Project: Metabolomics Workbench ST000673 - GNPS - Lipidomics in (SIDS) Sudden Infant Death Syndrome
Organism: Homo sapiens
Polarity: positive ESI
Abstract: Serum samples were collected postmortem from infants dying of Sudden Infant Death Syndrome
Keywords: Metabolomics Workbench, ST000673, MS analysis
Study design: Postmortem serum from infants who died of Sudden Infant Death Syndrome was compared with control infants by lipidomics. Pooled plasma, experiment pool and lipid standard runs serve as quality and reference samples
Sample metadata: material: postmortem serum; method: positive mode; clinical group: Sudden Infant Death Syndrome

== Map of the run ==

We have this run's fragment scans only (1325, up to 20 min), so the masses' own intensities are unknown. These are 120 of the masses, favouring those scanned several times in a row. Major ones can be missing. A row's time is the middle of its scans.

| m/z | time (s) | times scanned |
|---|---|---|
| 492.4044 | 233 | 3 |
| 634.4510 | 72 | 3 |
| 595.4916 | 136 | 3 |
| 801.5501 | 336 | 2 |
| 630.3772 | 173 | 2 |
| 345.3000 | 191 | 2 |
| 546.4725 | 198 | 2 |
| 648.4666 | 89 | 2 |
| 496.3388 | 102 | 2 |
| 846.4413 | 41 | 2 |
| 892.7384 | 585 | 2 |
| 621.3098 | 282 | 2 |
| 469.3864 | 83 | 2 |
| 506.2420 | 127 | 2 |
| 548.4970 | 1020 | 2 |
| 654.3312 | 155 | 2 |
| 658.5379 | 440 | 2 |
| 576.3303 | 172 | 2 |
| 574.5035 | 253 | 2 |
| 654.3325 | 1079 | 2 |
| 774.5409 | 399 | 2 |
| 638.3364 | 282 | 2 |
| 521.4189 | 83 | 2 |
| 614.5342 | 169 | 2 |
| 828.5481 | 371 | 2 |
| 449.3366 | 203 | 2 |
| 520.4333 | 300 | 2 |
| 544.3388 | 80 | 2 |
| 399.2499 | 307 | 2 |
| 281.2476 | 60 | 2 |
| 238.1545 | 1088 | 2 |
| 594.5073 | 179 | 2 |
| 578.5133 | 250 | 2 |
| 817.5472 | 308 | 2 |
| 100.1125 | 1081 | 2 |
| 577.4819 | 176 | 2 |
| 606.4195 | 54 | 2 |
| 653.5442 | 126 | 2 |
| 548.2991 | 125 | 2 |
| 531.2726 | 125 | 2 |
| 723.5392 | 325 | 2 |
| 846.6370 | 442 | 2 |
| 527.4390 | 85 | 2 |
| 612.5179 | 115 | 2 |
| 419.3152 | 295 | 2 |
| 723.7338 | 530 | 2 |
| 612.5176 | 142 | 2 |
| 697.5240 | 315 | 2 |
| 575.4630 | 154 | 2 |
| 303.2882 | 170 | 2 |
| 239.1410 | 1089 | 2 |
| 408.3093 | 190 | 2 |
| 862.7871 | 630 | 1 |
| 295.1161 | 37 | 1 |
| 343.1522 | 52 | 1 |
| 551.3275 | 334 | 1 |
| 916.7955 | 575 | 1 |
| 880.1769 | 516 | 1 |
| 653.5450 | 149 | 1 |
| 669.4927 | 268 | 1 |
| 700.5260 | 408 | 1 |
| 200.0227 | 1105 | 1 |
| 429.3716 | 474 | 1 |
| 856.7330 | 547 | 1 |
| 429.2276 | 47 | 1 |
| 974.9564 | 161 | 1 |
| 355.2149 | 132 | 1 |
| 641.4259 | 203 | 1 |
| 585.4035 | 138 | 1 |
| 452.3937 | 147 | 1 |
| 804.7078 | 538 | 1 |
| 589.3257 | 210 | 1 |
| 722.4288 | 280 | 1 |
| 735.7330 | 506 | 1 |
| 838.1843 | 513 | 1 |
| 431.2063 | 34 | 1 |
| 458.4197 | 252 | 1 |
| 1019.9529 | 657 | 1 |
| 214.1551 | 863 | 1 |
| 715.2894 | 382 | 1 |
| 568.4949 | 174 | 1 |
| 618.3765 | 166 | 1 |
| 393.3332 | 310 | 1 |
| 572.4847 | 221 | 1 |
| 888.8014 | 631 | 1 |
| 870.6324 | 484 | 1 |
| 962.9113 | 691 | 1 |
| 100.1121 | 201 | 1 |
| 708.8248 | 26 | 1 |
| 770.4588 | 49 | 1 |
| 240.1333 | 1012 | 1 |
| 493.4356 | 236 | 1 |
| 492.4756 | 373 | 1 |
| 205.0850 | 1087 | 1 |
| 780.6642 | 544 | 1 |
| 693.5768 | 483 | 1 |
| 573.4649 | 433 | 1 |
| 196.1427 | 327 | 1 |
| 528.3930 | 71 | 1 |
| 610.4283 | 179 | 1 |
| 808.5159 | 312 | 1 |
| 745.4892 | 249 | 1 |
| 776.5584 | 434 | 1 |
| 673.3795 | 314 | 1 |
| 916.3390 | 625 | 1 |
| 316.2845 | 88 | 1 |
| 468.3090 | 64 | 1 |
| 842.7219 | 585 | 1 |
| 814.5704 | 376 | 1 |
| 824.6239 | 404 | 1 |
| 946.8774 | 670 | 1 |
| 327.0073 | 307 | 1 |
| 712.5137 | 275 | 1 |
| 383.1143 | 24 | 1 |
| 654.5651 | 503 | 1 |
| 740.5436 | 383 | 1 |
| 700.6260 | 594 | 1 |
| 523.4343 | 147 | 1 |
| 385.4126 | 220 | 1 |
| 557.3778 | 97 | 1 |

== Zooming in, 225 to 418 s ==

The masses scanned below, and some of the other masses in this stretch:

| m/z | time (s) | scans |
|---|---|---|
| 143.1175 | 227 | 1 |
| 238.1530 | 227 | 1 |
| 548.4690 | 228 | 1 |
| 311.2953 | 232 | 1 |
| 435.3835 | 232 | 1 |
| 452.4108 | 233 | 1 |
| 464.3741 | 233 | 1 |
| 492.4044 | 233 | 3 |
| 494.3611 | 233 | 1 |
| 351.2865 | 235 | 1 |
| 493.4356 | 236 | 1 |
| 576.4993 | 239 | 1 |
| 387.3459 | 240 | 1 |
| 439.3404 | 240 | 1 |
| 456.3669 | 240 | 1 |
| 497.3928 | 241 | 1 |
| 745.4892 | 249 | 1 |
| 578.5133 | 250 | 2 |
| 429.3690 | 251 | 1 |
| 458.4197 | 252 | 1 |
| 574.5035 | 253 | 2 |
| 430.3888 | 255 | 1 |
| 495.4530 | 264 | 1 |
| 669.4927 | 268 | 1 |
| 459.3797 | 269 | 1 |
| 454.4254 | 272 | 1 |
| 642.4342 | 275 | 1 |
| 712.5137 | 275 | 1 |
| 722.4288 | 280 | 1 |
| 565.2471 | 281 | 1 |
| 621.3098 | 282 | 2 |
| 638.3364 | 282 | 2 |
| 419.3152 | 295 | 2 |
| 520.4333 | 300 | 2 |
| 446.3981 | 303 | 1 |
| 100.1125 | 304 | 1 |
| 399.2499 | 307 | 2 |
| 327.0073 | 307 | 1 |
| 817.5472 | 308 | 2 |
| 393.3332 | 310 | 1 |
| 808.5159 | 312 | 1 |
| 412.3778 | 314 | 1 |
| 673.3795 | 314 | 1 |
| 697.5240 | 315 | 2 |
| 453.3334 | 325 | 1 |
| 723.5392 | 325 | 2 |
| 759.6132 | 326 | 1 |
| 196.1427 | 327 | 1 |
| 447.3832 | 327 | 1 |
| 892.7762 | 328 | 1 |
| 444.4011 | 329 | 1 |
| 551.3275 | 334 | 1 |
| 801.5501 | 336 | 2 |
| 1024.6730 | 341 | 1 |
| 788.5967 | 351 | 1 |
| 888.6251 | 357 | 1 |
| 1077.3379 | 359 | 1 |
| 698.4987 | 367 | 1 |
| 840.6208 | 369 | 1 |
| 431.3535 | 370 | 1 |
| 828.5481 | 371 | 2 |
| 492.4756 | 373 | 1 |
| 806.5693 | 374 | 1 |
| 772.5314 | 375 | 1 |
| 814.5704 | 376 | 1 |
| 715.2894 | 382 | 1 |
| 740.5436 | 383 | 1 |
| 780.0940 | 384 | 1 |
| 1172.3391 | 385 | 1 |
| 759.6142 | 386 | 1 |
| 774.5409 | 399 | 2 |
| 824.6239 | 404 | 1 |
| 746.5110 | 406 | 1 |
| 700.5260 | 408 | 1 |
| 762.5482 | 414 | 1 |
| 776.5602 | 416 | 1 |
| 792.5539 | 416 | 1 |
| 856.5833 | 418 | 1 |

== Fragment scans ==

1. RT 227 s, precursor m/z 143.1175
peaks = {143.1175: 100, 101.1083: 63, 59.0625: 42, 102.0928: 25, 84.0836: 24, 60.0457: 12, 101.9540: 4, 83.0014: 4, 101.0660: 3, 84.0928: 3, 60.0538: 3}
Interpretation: Best ion formula, uncertain: C7H15N2O+. This spectrum alone may not be enough to confirm it.

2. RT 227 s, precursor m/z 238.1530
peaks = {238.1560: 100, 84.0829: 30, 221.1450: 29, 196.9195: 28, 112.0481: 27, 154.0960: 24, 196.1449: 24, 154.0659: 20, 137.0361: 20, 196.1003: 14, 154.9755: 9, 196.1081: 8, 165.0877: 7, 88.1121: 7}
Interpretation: Small ions: 88.1121 C5H14N+.

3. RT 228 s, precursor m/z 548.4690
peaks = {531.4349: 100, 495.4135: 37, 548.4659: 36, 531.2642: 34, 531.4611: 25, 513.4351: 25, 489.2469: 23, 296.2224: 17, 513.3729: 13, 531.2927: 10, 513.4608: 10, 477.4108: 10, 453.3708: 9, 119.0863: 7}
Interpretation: Neutral losses: H2O + NH3 to 513.4351. Small ions: 119.0863 C9H11+.

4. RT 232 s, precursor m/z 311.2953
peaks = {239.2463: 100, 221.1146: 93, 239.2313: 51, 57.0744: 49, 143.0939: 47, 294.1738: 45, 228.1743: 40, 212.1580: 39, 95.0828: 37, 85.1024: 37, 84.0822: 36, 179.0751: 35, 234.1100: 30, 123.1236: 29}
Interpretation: Small ions: 85.1024 C6H13+.

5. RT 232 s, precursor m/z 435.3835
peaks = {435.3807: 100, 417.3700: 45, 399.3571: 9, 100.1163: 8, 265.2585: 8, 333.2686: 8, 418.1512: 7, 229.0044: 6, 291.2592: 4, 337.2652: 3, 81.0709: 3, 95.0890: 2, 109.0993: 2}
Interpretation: Best ion formula, uncertain: C28H51O3+.

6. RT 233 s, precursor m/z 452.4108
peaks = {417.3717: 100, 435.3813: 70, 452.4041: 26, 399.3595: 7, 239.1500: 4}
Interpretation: C28H54NO3+; most likely C28H50O3 as [M+NH4]+. No structure assigned.
Chance of each structure for C28H50O3 [M+NH4]+:
  15-(5-nonylfuran-2-yl)pentadecanoic acid, CCCCCCCCCc1ccc(CCCCCCCCCCCCCCC(=O)O)o1 40%
  none of these 60%
Annotated peaks:
  435.3813 C28H51O3+ (loss of NH3)
  417.3717 C28H49O2+ (loss of H2O + NH3)
  399.3595 C28H47O+ (loss of 2 H2O + NH3)

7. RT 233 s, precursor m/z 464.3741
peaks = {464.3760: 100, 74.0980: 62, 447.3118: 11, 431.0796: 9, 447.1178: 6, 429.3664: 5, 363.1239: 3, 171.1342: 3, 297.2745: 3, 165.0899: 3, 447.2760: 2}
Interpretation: Best ion formula, uncertain: C28H50NO4+. This scan alone may not settle the call.

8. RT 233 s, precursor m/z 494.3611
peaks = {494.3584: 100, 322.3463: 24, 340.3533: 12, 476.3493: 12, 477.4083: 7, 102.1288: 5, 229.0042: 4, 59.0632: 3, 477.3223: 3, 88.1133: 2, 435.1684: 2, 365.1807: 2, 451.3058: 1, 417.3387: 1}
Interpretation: Neutral losses: H2O to 476.3493. Small ions: 102.1288 C6H16N+.

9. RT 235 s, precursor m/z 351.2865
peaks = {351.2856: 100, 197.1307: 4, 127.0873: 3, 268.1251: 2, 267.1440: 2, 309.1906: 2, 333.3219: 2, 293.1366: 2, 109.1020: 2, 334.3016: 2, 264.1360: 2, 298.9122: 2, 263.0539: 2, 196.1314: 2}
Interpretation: Best ion formula, uncertain: C20H40NaO3+. Another ion of the same compound would help confirm this.

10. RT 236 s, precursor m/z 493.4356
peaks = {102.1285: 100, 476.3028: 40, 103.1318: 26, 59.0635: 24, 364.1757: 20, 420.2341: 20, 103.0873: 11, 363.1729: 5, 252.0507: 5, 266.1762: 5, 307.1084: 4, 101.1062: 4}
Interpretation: Best ion formula, uncertain: C30H57N2O3+. Another ion of the same compound would help confirm this.

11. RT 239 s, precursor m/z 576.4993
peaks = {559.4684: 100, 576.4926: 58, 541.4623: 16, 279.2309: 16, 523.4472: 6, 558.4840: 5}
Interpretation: Neutral losses: H2O + NH3 to 541.4623. Tentative formulas, best first: C36H66NO4+ 0.67. The first would be C36H62O4 as [M+NH4]+. Assuming C36H66NO4+: assigned ions: 559.4684 C36H63O4+, 558.4840 C36H64NO3+, 541.4623 C36H61O3+, 523.4472 C36H59O2+, 279.2309 C18H31O2+.

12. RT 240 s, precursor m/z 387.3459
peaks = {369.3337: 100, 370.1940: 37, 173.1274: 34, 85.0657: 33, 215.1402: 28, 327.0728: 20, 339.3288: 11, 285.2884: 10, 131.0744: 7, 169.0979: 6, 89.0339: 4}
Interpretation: Best ion formula, uncertain: C23H47O4+.
Annotated peaks:
  369.3337 C23H45O3+ (loss of H2O)
  85.0657 C5H9O+

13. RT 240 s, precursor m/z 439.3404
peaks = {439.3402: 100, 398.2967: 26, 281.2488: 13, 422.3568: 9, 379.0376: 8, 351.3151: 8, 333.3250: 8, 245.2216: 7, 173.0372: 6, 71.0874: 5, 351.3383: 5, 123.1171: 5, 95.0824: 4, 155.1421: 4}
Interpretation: Best ion formula, uncertain: C26H47O5+. This scan alone may not settle the call.

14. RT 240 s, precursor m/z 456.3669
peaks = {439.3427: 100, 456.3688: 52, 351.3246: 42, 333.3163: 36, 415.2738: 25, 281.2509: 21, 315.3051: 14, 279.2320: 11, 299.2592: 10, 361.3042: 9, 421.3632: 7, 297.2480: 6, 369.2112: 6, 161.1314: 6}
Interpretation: C26H50NO5+; most likely C26H46O5 as [M+NH4]+. No structure assigned.
Chance of each structure for C26H46O5 [M+NH4]+:
  CCCCCCCCCCCCCCCCCC=C1CC(CO)(COC(C)=O)OC1=O 23%
  none of these 77%
Annotated peaks:
  456.3688 precursor
  439.3427 C26H47O5+ (loss of NH3)
  351.3246 C23H43O2+
  333.3163 C23H41O+
  315.3051 C23H39+
  299.2592 C18H35O3+
  279.2320 C18H31O2+
  161.1314 C12H17+

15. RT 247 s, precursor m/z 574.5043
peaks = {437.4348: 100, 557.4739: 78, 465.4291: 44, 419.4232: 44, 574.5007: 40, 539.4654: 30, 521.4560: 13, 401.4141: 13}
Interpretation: C33H68NO6+; most likely C33H64O6 as [M+NH4]+. No structure assigned.
Annotated peaks:
  574.5007 precursor
  557.4739 C33H65O6+ (loss of NH3)
  539.4654 C33H63O5+ (loss of H2O + NH3)
  521.4560 C33H61O4+ (loss of 2 H2O + NH3)
  465.4291 C30H57O3+
  437.4348 C29H57O2+

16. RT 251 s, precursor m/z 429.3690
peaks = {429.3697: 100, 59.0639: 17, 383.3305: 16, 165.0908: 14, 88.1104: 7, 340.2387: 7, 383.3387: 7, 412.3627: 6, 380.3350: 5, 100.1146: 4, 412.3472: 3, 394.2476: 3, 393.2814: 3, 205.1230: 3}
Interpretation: The ion is C24H49N2O4+. Another ion of the same compound would help confirm this.

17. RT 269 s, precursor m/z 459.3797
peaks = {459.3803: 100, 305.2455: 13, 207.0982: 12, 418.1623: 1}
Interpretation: C28H52NaO3+; most likely C28H52O3 as [M+Na]+. No structure assigned. Another ion of the same compound would help confirm this.
Annotated peaks:
  459.3803 precursor
  207.0982 C10H16NaO3+

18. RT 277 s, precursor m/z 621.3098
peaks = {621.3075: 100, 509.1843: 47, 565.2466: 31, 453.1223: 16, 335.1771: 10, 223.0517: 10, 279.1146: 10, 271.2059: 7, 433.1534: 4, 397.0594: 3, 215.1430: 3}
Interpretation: C33H51O7P2+; most likely C33H50O7P2 as [M+H]+. No structure assigned.
Annotated peaks:
  621.3075 precursor
  565.2466 C29H43O7P2+ (loss of C4H8)
  509.1843 C25H35O7P2+
  453.1223 C21H27O7P2+
  433.1534 C19H31O7P2+
  397.0594 C17H19O7P2+
  279.1146 C15H20O3P+
  271.2059 C19H27O+
  223.0517 C11H12O3P+
  215.1430 C15H19O+

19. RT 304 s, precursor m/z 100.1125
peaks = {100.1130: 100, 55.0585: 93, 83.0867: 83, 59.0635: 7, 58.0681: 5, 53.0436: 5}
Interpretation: The ion is C6H14N+.

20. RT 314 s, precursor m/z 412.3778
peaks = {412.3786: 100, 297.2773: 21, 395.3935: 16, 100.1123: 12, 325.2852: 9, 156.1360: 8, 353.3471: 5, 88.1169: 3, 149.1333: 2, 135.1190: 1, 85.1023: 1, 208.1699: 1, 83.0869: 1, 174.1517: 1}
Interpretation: Small ions: 149.1333 C11H17+, 100.1123 C6H14N+, 85.1023 C6H13+.

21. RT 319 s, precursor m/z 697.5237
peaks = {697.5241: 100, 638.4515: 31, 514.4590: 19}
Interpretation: Lipid SM 32:1;O2 (C37H75N2O6P, [M+Na]+); chains and positions are not fixed.
Annotated peaks:
  697.5241 precursor
  638.4515 C34H66NNaO6P+ (loss of C3H9N)

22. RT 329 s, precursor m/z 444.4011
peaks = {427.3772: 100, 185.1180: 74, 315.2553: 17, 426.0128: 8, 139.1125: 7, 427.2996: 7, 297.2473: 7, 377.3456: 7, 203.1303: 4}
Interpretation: C26H54NO4+; most likely C26H50O4 as [M+NH4]+. No structure assigned.
Annotated peaks:
  427.3772 C26H51O4+ (loss of NH3)
  315.2553 C18H35O4+
  185.1180 C10H17O3+
  139.1125 C9H15O+

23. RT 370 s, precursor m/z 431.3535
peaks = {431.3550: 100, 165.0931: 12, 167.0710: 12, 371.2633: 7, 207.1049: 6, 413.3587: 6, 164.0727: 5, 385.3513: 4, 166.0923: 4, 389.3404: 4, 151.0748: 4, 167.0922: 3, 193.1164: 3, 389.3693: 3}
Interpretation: No annotation.

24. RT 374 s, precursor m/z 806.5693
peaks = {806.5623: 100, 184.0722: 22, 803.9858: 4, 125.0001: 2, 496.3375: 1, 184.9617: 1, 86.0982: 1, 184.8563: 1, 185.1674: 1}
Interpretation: phosphatidylcholine; PC 38:6; C46H80NO8P; [M+H]+.
Annotated peaks:
  806.5623 precursor
  496.3375 C24H51NO7P+
  184.0722 C5H15NO4P+
  125.0001 C2H6O4P+

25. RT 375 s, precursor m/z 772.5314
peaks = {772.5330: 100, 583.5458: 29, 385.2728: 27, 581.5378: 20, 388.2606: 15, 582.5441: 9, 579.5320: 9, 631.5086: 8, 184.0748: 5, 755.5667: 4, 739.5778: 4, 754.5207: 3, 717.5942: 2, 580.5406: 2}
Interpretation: Best ion formula, uncertain: C45H75NO7P+.
Annotated peaks:
  772.5330 precursor
  754.5207 C45H73NO6P+ (loss of H2O)
  631.5086 C43H67O3+
  583.5458 C40H71O2+
  579.5320 C37H71O4+

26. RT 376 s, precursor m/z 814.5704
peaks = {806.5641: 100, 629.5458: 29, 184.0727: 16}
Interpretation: Best ion formula, uncertain: C46H82NNaO7P+. Another ion of the same compound would help confirm this. Some main peaks are unassigned, so the spectrum may be mixed.

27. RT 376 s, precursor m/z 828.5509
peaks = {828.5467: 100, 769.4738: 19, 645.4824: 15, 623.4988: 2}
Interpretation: Appears at about the same time as scan 24, and the two masses fit one molecule, C46H80NO8P, as [M+H]+ there and [M+Na]+ here. The ion is then C46H80NNaO8P+.
Annotated peaks:
  828.5467 precursor
  769.4738 C43H71NaO8P+ (loss of C3H9N)

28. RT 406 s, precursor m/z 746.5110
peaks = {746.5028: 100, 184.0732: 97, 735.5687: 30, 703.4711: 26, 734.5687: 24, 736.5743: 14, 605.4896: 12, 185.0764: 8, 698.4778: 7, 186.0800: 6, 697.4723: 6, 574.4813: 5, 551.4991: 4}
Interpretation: Best ion formula, uncertain: C41H74NNaO7P+.
Annotated peaks:
  746.5028 precursor
  703.4711 C39H69NaO7P+ (loss of C2H5N)
  605.4896 C39H66NaO3+

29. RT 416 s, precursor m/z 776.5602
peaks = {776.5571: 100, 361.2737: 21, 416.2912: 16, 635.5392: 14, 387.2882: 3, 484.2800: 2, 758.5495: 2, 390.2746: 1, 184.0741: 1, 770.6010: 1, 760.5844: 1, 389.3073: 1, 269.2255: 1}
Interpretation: The ion is C45H79NO7P+. Likely class: Glycerophospholipids.
Annotated peaks:
  776.5571 precursor
  758.5495 C45H77NO6P+ (loss of H2O)
  635.5392 C43H71O3+
  484.2800 C25H43NO6P+
  416.2912 C22H43NO4P+
  390.2746 C20H41NO4P+
  387.2882 C25H39O3+
  361.2737 C23H37O3+
  269.2255 C20H29+
  184.0741 C5H15NO4P+

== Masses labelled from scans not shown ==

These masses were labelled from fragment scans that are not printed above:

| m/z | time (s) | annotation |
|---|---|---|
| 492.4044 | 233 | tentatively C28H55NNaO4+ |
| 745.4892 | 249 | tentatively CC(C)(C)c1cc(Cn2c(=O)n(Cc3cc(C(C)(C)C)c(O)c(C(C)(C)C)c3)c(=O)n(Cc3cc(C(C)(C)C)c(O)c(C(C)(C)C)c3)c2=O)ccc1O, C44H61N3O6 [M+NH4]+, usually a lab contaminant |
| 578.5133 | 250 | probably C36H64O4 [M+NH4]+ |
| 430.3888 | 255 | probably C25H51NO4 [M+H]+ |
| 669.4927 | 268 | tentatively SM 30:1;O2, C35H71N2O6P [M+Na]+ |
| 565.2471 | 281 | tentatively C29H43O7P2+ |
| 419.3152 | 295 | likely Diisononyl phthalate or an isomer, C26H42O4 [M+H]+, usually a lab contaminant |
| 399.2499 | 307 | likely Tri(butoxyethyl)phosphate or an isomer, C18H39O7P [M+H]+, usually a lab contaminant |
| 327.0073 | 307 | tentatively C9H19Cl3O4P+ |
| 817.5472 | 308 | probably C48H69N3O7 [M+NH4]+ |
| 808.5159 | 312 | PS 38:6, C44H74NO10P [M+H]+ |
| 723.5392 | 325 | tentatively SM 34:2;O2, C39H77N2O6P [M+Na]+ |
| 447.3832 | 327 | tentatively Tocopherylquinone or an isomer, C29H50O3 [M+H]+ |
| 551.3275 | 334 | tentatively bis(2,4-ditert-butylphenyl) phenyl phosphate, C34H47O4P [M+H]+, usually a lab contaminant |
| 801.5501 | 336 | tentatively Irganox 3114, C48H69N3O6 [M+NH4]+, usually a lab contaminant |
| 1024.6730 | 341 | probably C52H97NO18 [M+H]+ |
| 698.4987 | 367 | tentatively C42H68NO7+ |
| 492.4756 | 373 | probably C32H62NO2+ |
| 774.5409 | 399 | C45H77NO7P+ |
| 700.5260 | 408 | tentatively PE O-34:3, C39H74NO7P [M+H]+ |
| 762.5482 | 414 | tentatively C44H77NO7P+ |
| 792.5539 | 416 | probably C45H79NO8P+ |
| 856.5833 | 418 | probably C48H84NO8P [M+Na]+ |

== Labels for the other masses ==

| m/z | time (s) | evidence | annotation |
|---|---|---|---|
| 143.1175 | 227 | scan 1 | tentatively C7H15N2O+ |
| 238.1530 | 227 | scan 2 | no label |
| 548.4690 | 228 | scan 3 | no label |
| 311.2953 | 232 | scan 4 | no label |
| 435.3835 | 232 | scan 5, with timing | probably [M+H]+ of the molecule that gives 452.4108 (C28H50O3) |
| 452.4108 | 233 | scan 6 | probably C28H50O3 [M+NH4]+ |
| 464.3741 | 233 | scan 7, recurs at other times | tentatively C28H50NO4+ (perhaps background, or a peak's tail) |
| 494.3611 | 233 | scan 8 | no label |
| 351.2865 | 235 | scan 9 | tentatively C20H40NaO3+ |
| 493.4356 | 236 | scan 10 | tentatively C30H57N2O3+ |
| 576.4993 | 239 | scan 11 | no label |
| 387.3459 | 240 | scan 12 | tentatively C23H47O4+ |
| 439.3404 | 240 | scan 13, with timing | probably [M+H]+ of the molecule that gives 456.3669 (C26H46O5) |
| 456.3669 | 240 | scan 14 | probably C26H46O5 [M+NH4]+ |
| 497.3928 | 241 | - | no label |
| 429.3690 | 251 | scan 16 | probably C24H49N2O4+ |
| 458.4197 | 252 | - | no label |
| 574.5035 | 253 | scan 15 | probably C33H64O6 [M+NH4]+ |
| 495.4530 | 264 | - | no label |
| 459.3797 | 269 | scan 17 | probably C28H52O3 [M+Na]+ |
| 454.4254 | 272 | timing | probably [M+NH4]+ of the molecule that gives 459.3797 (C28H52O3) |
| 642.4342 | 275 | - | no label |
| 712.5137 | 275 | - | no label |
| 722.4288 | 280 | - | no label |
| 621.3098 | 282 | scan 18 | probably C33H50O7P2 [M+H]+ |
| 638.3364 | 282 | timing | probably [M+NH4]+ of the molecule that gives 621.3098 (C33H50O7P2) |
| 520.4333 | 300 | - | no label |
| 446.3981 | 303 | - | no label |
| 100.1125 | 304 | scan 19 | probably C6H14N+ |
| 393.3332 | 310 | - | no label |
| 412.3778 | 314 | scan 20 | no label |
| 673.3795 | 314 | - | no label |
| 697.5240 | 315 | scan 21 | SM 32:1;O2, C37H75N2O6P [M+Na]+ |
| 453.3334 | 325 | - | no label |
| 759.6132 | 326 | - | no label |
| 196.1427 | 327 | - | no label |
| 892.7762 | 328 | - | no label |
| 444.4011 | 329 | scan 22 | probably C26H50O4 [M+NH4]+ |
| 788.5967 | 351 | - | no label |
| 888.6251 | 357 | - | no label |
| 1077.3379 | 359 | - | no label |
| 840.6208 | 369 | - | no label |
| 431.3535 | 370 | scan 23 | no label |
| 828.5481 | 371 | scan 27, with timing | probably [M+Na]+ of the molecule that gives 806.5693 (PC 38:6) |
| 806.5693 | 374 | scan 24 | PC 38:6, C46H80NO8P [M+H]+ |
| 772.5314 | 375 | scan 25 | tentatively C45H75NO7P+ |
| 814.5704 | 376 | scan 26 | tentatively C46H82NNaO7P+ (the spectrum may be mixed) |
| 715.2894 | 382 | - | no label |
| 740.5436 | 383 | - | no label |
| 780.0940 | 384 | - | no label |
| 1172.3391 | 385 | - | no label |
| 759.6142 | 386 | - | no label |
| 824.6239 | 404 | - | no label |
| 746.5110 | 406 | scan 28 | tentatively C41H74NNaO7P+ |
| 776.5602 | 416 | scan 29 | C45H79NO7P+ |

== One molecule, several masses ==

- At 233 s, 2 masses probably come from one molecule, C28H50O3: 452.4108 [M+NH4]+ and 435.3835 [M+H]+.
- At 240 s, 2 masses probably come from one molecule, C26H46O5: 456.3669 [M+NH4]+ and 439.3404 [M+H]+.
- At 269 s, 2 masses probably come from one molecule, C28H52O3: 459.3797 [M+Na]+ and 454.4254 [M+NH4]+.
- At 282 s, 2 masses probably come from one molecule, C33H50O7P2: 621.3098 [M+H]+ and 638.3364 [M+NH4]+.
- At 374 s, 2 masses probably come from one molecule, PC 38:6 (C46H80NO8P): 806.5693 [M+H]+ and 828.5481 [M+Na]+.